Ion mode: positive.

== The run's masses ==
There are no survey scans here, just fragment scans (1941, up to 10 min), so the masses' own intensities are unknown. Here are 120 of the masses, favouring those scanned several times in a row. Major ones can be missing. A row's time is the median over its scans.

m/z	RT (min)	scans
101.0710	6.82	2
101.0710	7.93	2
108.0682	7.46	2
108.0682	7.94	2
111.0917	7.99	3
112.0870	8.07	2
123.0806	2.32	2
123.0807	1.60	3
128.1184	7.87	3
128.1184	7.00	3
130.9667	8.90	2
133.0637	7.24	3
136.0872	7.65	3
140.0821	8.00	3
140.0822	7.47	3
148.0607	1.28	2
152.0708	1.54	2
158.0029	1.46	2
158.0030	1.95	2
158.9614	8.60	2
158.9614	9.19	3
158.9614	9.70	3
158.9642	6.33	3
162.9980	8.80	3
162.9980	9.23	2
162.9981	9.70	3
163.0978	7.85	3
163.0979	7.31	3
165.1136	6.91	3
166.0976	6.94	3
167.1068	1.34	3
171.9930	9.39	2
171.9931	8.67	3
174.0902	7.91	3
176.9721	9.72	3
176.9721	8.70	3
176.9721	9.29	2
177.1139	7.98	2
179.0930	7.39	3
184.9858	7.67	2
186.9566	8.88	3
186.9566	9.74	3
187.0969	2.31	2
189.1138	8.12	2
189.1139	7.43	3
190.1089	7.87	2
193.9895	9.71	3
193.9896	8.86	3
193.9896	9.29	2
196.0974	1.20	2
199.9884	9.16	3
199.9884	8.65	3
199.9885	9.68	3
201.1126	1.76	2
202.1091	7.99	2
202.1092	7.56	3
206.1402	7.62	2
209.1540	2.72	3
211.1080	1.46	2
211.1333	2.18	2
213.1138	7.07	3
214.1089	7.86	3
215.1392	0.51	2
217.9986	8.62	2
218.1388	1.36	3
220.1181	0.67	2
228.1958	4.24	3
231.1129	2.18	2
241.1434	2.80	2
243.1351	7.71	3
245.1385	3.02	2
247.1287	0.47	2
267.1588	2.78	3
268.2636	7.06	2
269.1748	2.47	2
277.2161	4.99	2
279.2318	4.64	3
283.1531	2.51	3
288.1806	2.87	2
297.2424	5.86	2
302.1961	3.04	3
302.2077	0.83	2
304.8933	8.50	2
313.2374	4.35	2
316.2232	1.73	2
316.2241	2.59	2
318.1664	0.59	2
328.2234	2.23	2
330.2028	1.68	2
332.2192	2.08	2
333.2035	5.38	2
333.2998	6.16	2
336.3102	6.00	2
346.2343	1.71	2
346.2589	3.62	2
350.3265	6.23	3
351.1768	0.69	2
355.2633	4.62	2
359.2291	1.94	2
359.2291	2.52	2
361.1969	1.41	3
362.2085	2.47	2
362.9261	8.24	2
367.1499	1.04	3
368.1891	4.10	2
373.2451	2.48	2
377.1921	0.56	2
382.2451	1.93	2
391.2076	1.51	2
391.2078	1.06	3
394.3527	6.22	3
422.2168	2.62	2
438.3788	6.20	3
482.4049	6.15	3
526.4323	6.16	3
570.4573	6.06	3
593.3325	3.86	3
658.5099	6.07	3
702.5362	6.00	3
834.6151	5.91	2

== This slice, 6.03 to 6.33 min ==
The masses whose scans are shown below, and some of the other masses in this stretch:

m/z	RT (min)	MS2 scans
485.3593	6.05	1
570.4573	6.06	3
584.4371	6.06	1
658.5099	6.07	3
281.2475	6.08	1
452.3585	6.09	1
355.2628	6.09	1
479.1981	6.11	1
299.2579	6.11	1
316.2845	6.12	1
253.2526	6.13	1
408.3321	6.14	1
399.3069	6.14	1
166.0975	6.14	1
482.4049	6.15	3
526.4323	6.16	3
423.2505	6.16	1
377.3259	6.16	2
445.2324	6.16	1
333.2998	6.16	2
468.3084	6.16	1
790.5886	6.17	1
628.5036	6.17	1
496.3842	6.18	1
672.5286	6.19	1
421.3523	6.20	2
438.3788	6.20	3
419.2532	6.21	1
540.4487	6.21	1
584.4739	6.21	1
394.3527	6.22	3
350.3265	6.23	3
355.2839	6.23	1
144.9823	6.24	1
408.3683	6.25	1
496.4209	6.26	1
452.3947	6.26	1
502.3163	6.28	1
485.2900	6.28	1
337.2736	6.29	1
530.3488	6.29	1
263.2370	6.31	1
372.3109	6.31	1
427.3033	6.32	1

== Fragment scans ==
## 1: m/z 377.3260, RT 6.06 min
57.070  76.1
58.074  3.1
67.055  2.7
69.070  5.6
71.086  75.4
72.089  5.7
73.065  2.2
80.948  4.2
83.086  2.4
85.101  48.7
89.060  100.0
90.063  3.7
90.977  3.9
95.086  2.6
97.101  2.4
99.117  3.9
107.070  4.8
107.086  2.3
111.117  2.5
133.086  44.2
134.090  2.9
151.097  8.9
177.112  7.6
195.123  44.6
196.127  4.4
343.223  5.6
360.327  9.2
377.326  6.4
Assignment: Tentatively 2-[2-[2-(2-tridecoxyethoxy)ethoxy]ethoxy]ethanol, CCCCCCCCCCCCCOCCOCCOCCOCCO or a related isomer (C21H44O5, [M+H]+). (p = 0.57). Likely class: Organooxygen compounds.
Fragment ions:
- 57.070 C4H9+
- 69.070 C5H9+
- 71.086 C5H11+
- 85.101 C6H13+
- 107.070 C4H11O3+
- 151.097 C6H15O4+
- 195.123 C8H19O5+
- 377.326 C21H45O5+ (precursor)

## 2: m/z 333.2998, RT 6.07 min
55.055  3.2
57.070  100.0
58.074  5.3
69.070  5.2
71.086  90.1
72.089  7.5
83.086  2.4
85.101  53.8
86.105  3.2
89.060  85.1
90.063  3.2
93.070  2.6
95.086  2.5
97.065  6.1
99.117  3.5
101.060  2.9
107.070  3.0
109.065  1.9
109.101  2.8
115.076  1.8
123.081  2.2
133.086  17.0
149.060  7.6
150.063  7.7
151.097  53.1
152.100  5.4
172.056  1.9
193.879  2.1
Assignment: Tentatively 2-[2-(2-tridecoxyethoxy)ethoxy]ethanol, CCCCCCCCCCCCCOCCOCCOCCO or a related isomer (C19H40O4, [M+H]+). (p = 0.64). Likely class: Organooxygen compounds.
Fragment ions:
- 57.070 C4H9+
- 69.070 C5H9+
- 71.086 C5H11+
- 85.101 C6H13+
- 97.065 C6H9O+
- 151.097 C6H15O4+

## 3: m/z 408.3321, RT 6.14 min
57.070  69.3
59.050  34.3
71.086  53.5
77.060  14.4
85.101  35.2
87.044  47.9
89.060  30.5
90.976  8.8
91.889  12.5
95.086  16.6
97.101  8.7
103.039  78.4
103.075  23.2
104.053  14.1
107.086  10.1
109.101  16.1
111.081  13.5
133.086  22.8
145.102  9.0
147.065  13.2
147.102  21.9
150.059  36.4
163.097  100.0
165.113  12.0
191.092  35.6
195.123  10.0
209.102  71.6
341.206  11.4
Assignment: Likely formula C21H42O6 ([M+NH4]+, ion C21H46NO6+). (p = 0.96). Likely class: Carboxylic acids and derivatives.
Fragment ions:
- 57.070 C4H9+
- 59.050 C3H7O+
- 71.086 C5H11+
- 77.060 C3H9O2+
- 85.101 C6H13+
- 87.044 C4H7O2+
- 95.086 C7H11+
- 97.101 C7H13+
- 103.039 C4H7O3+
- 103.075 C5H11O2+
- 107.086 C8H11+
- 109.101 C8H13+
- 111.081 C7H11O+
- 145.102 C11H13+
- 147.065 C6H11O4+
- 147.102 C7H15O3+
- 163.097 C7H15O4+
- 165.113 C7H17O4+
- 191.092 C8H15O5+
- 195.123 C8H19O5+
- 209.102 C8H17O6+

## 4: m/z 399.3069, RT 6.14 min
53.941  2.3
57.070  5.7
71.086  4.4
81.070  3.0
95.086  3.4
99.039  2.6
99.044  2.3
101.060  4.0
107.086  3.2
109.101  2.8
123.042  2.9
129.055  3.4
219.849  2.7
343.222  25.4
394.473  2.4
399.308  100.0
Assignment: Comes out with scan 1, and together they fit one molecule, C21H44O5, as [M+H]+ there and [M+Na]+ here. The ion is then C21H44NaO5+.
Fragment ions:
- 57.070 C4H9+
- 71.086 C5H11+
- 81.070 C6H9+
- 95.086 C7H11+
- 99.044 C5H7O2+
- 101.060 C5H9O2+
- 107.086 C8H11+
- 109.101 C8H13+
- 129.055 C6H9O3+
- 399.308 C21H44NaO5+ (precursor)

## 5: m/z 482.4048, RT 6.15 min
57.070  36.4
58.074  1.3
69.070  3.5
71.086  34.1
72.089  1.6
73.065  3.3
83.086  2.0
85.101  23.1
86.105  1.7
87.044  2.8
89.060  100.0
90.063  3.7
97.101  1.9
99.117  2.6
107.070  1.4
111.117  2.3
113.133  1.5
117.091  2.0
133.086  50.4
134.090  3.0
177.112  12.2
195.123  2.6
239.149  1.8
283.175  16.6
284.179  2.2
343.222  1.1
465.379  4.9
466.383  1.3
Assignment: Likely formula C25H52O7 ([M+NH4]+, ion C25H56NO7+). (p = 1.00).
Fragment ions:
- 57.070 C4H9+
- 71.086 C5H11+
- 85.101 C6H13+
- 283.175 C12H27O7+
- 465.379 C25H53O7+ (NH3 lost)

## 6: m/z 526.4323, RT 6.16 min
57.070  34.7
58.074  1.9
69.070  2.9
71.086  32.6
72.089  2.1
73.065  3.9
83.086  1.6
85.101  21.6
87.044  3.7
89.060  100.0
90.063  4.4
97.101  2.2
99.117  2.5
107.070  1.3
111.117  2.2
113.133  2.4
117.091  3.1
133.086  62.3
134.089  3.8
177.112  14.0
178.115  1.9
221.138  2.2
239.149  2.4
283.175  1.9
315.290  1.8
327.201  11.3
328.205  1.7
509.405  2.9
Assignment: Tentatively CCCCCCCCCCCCCOCCOCCOCCOCCOCCOCCOCCO or a related isomer (C27H56O8, [M+NH4]+). (p = 0.69). Likely class: Organooxygen compounds.
Fragment ions:
- 57.070 C4H9+
- 71.086 C5H11+
- 85.101 C6H13+
- 327.201 C14H31O8+

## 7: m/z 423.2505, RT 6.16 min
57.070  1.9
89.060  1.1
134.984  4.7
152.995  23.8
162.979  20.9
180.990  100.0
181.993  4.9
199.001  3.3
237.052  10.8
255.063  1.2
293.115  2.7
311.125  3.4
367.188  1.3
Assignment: Tentatively dibutyl 2-dibutoxyphosphorylbutanedioate, CCCCOC(=O)CC(C(=O)OCCCC)P(=O)(OCCCC)OCCCC (C20H39O7P, [M+H]+). (p = 0.63). Likely class: Organic phosphonic acids and derivatives.
Chance of each structure for C20H39O7P [M+H]+:
- dibutyl 2-dibutoxyphosphorylbutanedioate, CCCCOC(=O)CC(C(=O)OCCCC)P(=O)(OCCCC)OCCCC 63%
- other 37%
Fragment ions:
- 134.984 C3H4O4P+
- 152.995 C3H6O5P+
- 162.979 C4H4O5P+
- 180.990 C4H6O6P+
- 237.052 C8H14O6P+

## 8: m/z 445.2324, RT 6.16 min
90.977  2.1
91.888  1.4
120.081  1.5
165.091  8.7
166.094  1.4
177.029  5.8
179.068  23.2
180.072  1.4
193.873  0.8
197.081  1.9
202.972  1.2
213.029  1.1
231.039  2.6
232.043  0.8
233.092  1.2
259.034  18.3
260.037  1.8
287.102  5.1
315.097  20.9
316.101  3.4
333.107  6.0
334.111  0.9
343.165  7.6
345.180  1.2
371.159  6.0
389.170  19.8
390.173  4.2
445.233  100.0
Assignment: Elutes with scan 7, and the two masses fit one molecule, C20H39O7P, as [M+H]+ there and [M+Na]+ here. Tentatively dibutyl 2-dibutoxyphosphorylbutanedioate, CCCCOC(=O)CC(C(=O)OCCCC)P(=O)(OCCCC)OCCCC (C20H39O7P, [M+Na]+). (p = 0.52).
Chance of each structure for C20H39O7P [M+Na]+:
- dibutyl 2-dibutoxyphosphorylbutanedioate, CCCCOC(=O)CC(C(=O)OCCCC)P(=O)(OCCCC)OCCCC 52%
- CC(C)COC(=O)CC(C(=O)OCC(C)C)P(=O)(OCC(C)C)OCC(C)C (in silico) 6%
- other 42%
Fragment ions:
- 165.091 C10H13O2+
- 177.029 C4H11NaO4P+
- 179.068 C8H12NaO3+
- 197.081 C10H13O4+
- 202.972 C4H5NaO6P+
- 213.029 C7H11NaO4P+
- 231.039 C7H13NaO5P+
- 233.092 C8H19NaO4P+
- 259.034 C8H13NaO6P+
- 287.102 C11H21NaO5P+
- 315.097 C12H21NaO6P+
- 333.107 C12H23NaO7P+
- 343.165 C15H29NaO5P+
- 345.180 C15H31NaO5P+
- 371.159 C16H29NaO6P+ (C4H10O lost)
- 389.170 C16H31NaO7P+ (C4H8 lost)
- 445.233 C20H39NaO7P+ (precursor)

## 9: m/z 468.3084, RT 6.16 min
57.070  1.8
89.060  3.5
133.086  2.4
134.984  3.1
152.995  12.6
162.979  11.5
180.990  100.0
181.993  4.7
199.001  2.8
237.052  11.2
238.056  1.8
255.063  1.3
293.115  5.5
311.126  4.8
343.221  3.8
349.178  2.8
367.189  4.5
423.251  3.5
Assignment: Likely formula C22H43O7P ([M+NH4]+, ion C22H47NO7P+). (p = 0.74).
Fragment ions:
- 152.995 C3H6O5P+
- 162.979 C4H4O5P+
- 180.990 C4H6O6P+
- 237.052 C8H14O6P+
- 311.126 C12H24O7P+
- 367.189 C16H32O7P+

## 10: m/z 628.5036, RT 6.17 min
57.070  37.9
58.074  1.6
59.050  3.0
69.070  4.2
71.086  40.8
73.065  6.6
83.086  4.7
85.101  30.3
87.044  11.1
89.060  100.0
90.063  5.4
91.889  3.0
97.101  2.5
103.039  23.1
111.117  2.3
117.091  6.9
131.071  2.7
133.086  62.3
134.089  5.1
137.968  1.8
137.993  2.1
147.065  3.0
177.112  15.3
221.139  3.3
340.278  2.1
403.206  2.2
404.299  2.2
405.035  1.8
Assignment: Low-mass fragments fit 133.086 C6H13O3+, 117.091 C6H13O2+, 103.039 C4H7O3+, 89.060 C4H9O2+, 87.044 C4H7O2+, 85.101 C6H13+, 73.065 C4H9O+, 71.086 C5H11+, 57.070 C4H9+. Commonly read as 133.086 (polyethylene glycol unit), 89.060 (polyethylene glycol unit), though other structures fit. No confident formula. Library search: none.

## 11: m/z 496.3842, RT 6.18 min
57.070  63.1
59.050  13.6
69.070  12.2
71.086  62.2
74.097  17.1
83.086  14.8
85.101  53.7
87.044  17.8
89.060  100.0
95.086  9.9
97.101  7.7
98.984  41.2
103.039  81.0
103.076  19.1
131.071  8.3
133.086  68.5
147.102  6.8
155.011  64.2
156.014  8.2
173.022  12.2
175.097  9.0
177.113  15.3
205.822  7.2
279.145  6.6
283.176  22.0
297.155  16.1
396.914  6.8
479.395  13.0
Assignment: Likely formula C25H50O8 ([M+NH4]+, ion C25H54NO8+). (p = 0.80).
Chance of each structure for C25H50O8 [M+NH4]+:
- CCCCCCCCCCCCCOCCOCCOCCOCCOCCOCC(=O)O 11%
- CCCCCCCCCCCCCOC(=O)COCCOCCOCCOCCOCCO (in silico) 7%
- other 82%
Fragment ions:
- 57.070 C4H9+
- 59.050 C3H7O+
- 69.070 C5H9+
- 71.086 C5H11+
- 83.086 C6H11+
- 85.101 C6H13+
- 87.044 C4H7O2+
- 89.060 C4H9O2+
- 95.086 C7H11+
- 97.101 C7H13+
- 103.039 C4H7O3+
- 103.076 C5H11O2+
- 131.071 C6H11O3+
- 133.086 C6H13O3+
- 147.102 C7H15O3+
- 175.097 C8H15O4+
- 177.113 C8H17O4+
- 283.176 C12H27O7+
- 297.155 C12H25O8+

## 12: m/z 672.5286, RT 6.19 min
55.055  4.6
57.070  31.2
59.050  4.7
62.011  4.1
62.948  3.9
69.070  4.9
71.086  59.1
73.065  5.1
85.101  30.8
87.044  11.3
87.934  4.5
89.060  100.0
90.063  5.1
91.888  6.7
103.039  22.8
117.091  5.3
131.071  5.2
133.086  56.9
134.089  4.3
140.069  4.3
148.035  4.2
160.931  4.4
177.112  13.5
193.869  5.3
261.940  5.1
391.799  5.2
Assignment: Tentatively CCCCCCCCCCCCCCOCCOCCOCCOCCOCCOCCOCCOCCOCCOCCO or a related isomer (C34H70O11, [M+NH4]+). (p = 0.58).
Fragment ions:
- 55.055 C4H7+
- 57.070 C4H9+
- 59.050 C3H7O+
- 69.070 C5H9+
- 71.086 C5H11+
- 73.065 C4H9O+
- 85.101 C6H13+
- 87.044 C4H7O2+
- 89.060 C4H9O2+
- 103.039 C4H7O3+
- 117.091 C6H13O2+
- 131.071 C6H11O3+
- 133.086 C6H13O3+
- 177.112 C8H17O4+

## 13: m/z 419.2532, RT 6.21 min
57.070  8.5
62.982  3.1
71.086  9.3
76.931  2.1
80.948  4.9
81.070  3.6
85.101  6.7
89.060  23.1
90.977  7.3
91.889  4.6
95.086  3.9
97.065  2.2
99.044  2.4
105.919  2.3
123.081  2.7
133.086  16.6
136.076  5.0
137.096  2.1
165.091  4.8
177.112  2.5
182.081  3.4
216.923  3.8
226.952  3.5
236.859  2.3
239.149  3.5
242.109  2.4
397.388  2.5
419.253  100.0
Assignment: Low-mass fragments fit 137.096 C9H13O+, 136.076 C8H10NO+, 133.086 C6H13O3+, 123.081 C8H11O+, 99.044 C5H7O2+, 97.065 C6H9O+, 95.086 C7H11+, 89.060 C4H9O2+, 85.101 C6H13+, 81.070 C6H9+, 71.086 C5H11+, 57.070 C4H9+. Commonly read as 136.076 (tyrosine immonium), 133.086 (polyethylene glycol unit), 89.060 (polyethylene glycol unit), though other structures fit. No confident formula. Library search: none.

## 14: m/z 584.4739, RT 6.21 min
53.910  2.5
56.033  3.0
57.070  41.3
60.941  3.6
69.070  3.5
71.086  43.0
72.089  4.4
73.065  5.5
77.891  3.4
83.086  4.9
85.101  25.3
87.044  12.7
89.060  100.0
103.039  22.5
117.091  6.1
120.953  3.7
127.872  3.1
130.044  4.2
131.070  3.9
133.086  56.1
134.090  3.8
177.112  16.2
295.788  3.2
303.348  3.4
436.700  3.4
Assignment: Likely formula C30H62O9 ([M+NH4]+, ion C30H66NO9+). (p = 0.97). Likely class: Organooxygen compounds.
Chance of each structure for C30H62O9 [M+NH4]+:
- CCCCCCCCCCCCCCOCCOCCOCCOCCOCCOCCOCCOCCO 50%
- other 50%
Fragment ions:
- 57.070 C4H9+
- 71.086 C5H11+
- 73.065 C4H9O+
- 83.086 C6H11+
- 85.101 C6H13+
- 87.044 C4H7O2+
- 89.060 C4H9O2+
- 103.039 C4H7O3+
- 117.091 C6H13O2+
- 133.086 C6H13O3+
- 177.112 C8H17O4+

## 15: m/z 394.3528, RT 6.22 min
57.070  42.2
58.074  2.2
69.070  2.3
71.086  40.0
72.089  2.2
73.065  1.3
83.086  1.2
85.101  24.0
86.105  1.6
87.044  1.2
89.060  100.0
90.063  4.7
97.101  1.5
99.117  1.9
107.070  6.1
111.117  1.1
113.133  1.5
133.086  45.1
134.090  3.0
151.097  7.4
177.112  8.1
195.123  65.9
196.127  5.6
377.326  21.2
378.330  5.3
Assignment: Appears at about the same time as scan 1, and together they fit one molecule, C21H44O5, as [M+H]+ there and [M+NH4]+ here. So this ion is probably C21H48NO5+.
Fragment ions:
- 57.070 C4H9+
- 71.086 C5H11+
- 85.101 C6H13+
- 107.070 C4H11O3+
- 151.097 C6H15O4+
- 195.123 C8H19O5+
- 377.326 C21H45O5+ (NH3 lost)

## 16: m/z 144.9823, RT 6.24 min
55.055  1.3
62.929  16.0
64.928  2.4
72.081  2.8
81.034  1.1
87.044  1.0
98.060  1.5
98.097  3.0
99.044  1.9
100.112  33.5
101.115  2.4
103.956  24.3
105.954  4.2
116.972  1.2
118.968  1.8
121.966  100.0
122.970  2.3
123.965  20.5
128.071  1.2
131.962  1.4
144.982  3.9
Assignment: Likely inorganic or metal-containing ion. (p = 0.80)

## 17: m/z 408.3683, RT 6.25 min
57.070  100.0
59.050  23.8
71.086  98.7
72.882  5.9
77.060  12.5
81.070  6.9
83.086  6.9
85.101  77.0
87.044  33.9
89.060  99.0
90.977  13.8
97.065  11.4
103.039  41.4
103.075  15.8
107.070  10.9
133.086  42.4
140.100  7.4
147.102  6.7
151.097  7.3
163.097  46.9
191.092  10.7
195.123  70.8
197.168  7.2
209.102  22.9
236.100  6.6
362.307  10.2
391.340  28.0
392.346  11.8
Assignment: Tentatively 2-[2-[2-(2-tetradecoxyethoxy)ethoxy]ethoxy]ethanol, CCCCCCCCCCCCCCOCCOCCOCCOCCO or a related isomer (C22H46O5, [M+NH4]+). (p = 0.52). Likely class: Organooxygen compounds.
Chance of each structure for C22H46O5 [M+NH4]+:
- 2-[2-[2-(2-tetradecoxyethoxy)ethoxy]ethoxy]ethanol, CCCCCCCCCCCCCCOCCOCCOCCOCCO 20%
- other 80%
Fragment ions:
- 57.070 C4H9+
- 59.050 C3H7O+
- 71.086 C5H11+
- 77.060 C3H9O2+
- 81.070 C6H9+
- 83.086 C6H11+
- 85.101 C6H13+
- 87.044 C4H7O2+
- 97.065 C6H9O+
- 103.039 C4H7O3+
- 103.075 C5H11O2+
- 107.070 C4H11O3+
- 147.102 C7H15O3+
- 151.097 C6H15O4+
- 163.097 C7H15O4+
- 195.123 C8H19O5+

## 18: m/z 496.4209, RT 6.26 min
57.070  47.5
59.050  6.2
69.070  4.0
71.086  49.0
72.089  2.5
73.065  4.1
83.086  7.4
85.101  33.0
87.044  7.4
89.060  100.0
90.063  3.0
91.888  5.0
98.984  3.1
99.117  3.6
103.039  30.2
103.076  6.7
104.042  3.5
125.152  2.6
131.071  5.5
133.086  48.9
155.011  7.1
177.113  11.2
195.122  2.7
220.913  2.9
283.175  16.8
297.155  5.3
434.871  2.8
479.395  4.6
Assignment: Likely formula C26H54O7 ([M+NH4]+, ion C26H58NO7+). (p = 0.98). Likely class: Organooxygen compounds.
Chance of each structure for C26H54O7 [M+NH4]+:
- 3,6,9,12,15,18-Hexaoxadotriacontan-1-ol, CCCCCCCCCCCCCCOCCOCCOCCOCCOCCOCCO 48%
- other 52%
Fragment ions:
- 57.070 C4H9+
- 59.050 C3H7O+
- 71.086 C5H11+
- 73.065 C4H9O+
- 83.086 C6H11+
- 85.101 C6H13+
- 87.044 C4H7O2+
- 103.039 C4H7O3+
- 103.076 C5H11O2+
- 131.071 C6H11O3+
- 283.175 C12H27O7+
- 479.395 C26H55O7+ (NH3 lost)

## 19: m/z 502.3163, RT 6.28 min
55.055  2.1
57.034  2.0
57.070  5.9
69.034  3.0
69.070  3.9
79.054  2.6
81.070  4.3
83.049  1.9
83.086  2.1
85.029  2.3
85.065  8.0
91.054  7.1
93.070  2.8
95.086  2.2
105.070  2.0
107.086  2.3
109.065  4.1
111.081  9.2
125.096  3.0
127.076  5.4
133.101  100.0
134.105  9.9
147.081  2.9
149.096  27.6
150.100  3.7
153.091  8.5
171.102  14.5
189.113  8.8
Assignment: Level 3: C29H40O6 | [M+NH4]+ | CCCc1ccc(C2OC(C(O)CO)C3OC(c4ccc(CCC)cc4)OC(CCC)C3O2)cc1 or isomer. (Benzenoids / Benzene and substituted derivatives).
Fragment ions:
- 79.054 C6H7+
- 85.065 C5H9O+
- 91.054 C7H7+
- 105.070 C8H9+
- 109.065 C7H9O+
- 133.101 C10H13+
- 147.081 C10H11O+
- 149.096 C10H13O+
- 153.091 C9H13O2+
- 171.102 C9H15O3+
- 189.113 C9H17O4+

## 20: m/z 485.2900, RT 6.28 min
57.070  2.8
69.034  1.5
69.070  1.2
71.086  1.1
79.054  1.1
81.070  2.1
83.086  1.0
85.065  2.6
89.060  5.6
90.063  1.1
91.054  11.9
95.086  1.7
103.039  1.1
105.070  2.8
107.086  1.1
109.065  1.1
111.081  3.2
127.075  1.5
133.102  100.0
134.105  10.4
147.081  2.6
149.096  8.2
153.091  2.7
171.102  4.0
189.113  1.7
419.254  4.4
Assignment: Comes out with scan 19, and the two masses fit one molecule, C29H40O6, as [M+NH4]+ there and [M+H]+ here. C29H40O6, [M+H]+: CCCc1ccc(C2OC(C(O)CO)C3OC(c4ccc(CCC)cc4)OC(CCC)C3O2)cc1 or an isomer (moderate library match).
Fragment ions:
- 91.054 C7H7+
- 105.070 C8H9+
- 111.081 C7H11O+
- 133.102 C10H13+
- 147.081 C10H11O+
- 149.096 C10H13O+
- 153.091 C9H13O2+

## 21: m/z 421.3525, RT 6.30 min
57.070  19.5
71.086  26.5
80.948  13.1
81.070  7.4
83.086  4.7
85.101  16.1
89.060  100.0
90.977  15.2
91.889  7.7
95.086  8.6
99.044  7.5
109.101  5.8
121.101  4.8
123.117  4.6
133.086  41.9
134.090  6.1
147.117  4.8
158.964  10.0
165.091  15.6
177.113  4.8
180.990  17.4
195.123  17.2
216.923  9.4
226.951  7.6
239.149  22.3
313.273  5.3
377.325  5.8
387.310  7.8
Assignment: Likely formula C23H48O6 ([M+H]+, ion C23H49O6+). (p = 0.94). Likely class: Organooxygen compounds.
Chance of each structure for C23H48O6 [M+H]+:
- 2-[2-[2-[2-(2-tridecoxyethoxy)ethoxy]ethoxy]ethoxy]ethanol, CCCCCCCCCCCCCOCCOCCOCCOCCOCCO 48%
- other 52%
Fragment ions:
- 57.070 C4H9+
- 71.086 C5H11+
- 81.070 C6H9+
- 83.086 C6H11+
- 85.101 C6H13+
- 95.086 C7H11+
- 99.044 C5H7O2+
- 109.101 C8H13+
- 121.101 C9H13+
- 123.117 C9H15+
- 147.117 C11H15+
- 165.091 C10H13O2+
- 195.123 C8H19O5+
- 239.149 C10H23O6+
- 377.325 C21H45O5+ (C2H4O lost)
- 387.310 C22H43O5+

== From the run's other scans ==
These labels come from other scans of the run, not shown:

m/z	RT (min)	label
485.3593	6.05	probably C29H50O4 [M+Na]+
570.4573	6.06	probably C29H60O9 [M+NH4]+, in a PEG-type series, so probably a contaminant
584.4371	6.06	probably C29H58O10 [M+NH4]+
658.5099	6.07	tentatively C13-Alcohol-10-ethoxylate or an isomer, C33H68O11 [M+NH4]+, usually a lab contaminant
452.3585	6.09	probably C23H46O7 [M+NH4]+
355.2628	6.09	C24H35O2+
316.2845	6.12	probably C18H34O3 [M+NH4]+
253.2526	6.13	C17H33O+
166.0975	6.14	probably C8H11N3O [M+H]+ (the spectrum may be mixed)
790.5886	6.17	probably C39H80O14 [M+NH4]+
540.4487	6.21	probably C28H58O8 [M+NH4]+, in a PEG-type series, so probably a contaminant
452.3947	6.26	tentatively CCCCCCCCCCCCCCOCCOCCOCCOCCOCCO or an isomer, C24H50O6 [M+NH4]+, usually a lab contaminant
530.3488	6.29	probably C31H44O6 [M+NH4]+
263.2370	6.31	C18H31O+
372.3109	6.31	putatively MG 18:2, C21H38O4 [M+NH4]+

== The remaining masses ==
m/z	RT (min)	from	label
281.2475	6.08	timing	probably [M+H-H2O]+ of the molecule that gives 316.2845 (C18H34O3)
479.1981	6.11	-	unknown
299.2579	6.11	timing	probably [M+H]+ of the molecule that gives 316.2845 (C18H34O3)
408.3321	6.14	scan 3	probably C21H42O6 [M+NH4]+
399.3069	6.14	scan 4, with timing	probably [M+Na]+ of the molecule that gives 377.3259 (C21H44O5), usually a lab contaminant
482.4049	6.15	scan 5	probably C25H52O7 [M+NH4]+, in a PEG-type series, so probably a contaminant
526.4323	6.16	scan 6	tentatively CCCCCCCCCCCCCOCCOCCOCCOCCOCCOCCOCCO or an isomer, C27H56O8 [M+NH4]+, usually a lab contaminant
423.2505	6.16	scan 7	tentatively dibutyl 2-dibutoxyphosphorylbutanedioate, C20H39O7P [M+H]+, usually a lab contaminant
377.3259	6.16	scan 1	tentatively 2-[2-[2-(2-tridecoxyethoxy)ethoxy]ethoxy]ethanol or an isomer, C21H44O5 [M+H]+, usually a lab contaminant
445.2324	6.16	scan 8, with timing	probably [M+Na]+ of the molecule that gives 423.2505 (tentatively dibutyl 2-dibutoxyphosphorylbutanedioate), usually a lab contaminant
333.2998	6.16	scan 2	tentatively 2-[2-(2-tridecoxyethoxy)ethoxy]ethanol or an isomer, C19H40O4 [M+H]+, usually a lab contaminant
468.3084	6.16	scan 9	probably C22H43O7P [M+NH4]+
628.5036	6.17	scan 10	unknown
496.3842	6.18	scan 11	probably C25H50O8 [M+NH4]+
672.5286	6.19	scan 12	tentatively CCCCCCCCCCCCCCOCCOCCOCCOCCOCCOCCOCCOCCOCCOCCO or an isomer, C34H70O11 [M+NH4]+, usually a lab contaminant
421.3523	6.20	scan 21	probably C23H48O6 [M+H]+
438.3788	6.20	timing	probably [M+NH4]+ of the molecule that gives 421.3523 (C23H48O6)
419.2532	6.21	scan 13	unknown
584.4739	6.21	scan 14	probably C30H62O9 [M+NH4]+, in a PEG-type series, so probably a contaminant
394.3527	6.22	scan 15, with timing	probably [M+NH4]+ of the molecule that gives 377.3259 (C21H44O5), usually a lab contaminant
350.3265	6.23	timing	probably [M+NH4]+ of the molecule that gives 333.2998 (tentatively 2-[2-(2-tridecoxyethoxy)ethoxy]ethanol or an isomer), usually a lab contaminant
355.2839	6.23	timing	probably [M+H]+ of the molecule that gives 372.3109 (putatively MG 18:2)
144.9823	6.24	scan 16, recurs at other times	probably an inorganic or metal-containing ion (perhaps background, or a peak's tail)
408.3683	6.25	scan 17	tentatively 2-[2-[2-(2-tetradecoxyethoxy)ethoxy]ethoxy]ethanol or an isomer, C22H46O5 [M+NH4]+, usually a lab contaminant
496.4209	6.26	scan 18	probably C26H54O7 [M+NH4]+, in a PEG-type series, so probably a contaminant
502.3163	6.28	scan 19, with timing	probably [M+NH4]+ of the molecule that gives 485.2900 (C29H40O6)
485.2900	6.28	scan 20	tentatively CCCc1ccc(C2OC(C(O)CO)C3OC(c4ccc(CCC)cc4)OC(CCC)C3O2)cc1 or an isomer, C29H40O6 [M+H]+
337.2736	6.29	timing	probably [M+H-H2O]+ of the molecule that gives 372.3109 (putatively MG 18:2)
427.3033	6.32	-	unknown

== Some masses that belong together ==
- At 6.12 min, 3 masses probably come from one molecule, C18H34O3: 316.2845 [M+NH4]+, 299.2579 [M+H]+ and 281.2475 [M+H-H2O]+.
- At 6.16 min, 2 masses probably come from one molecule, tentatively dibutyl 2-dibutoxyphosphorylbutanedioate (C20H39O7P), usually a lab contaminant: 423.2505 [M+H]+ and 445.2324 [M+Na]+.
- At 6.16 min, 3 masses probably come from one molecule, tentatively 2-[2-[2-(2-tridecoxyethoxy)ethoxy]ethoxy]ethanol or an isomer (C21H44O5), usually a lab contaminant: 377.3259 [M+H]+, 399.3069 [M+Na]+ and 394.3527 [M+NH4]+.
- At 6.16 min, 2 masses probably come from one molecule, tentatively 2-[2-(2-tridecoxyethoxy)ethoxy]ethanol or an isomer (C19H40O4), usually a lab contaminant: 333.2998 [M+H]+ and 350.3265 [M+NH4]+.
- At 6.20 min, 2 masses probably come from one molecule, C23H48O6: 421.3523 [M+H]+ and 438.3788 [M+NH4]+.
- At 6.28 min, 2 masses probably come from one molecule, tentatively CCCc1ccc(C2OC(C(O)CO)C3OC(c4ccc(CCC)cc4)OC(CCC)C3O2)cc1 or an isomer (C29H40O6): 485.2900 [M+H]+ and 502.3163 [M+NH4]+.
- At 6.31 min, 3 masses probably come from one molecule, putatively MG 18:2 (C21H38O4): 372.3109 [M+NH4]+, 355.2839 [M+H]+ and 337.2736 [M+H-H2O]+.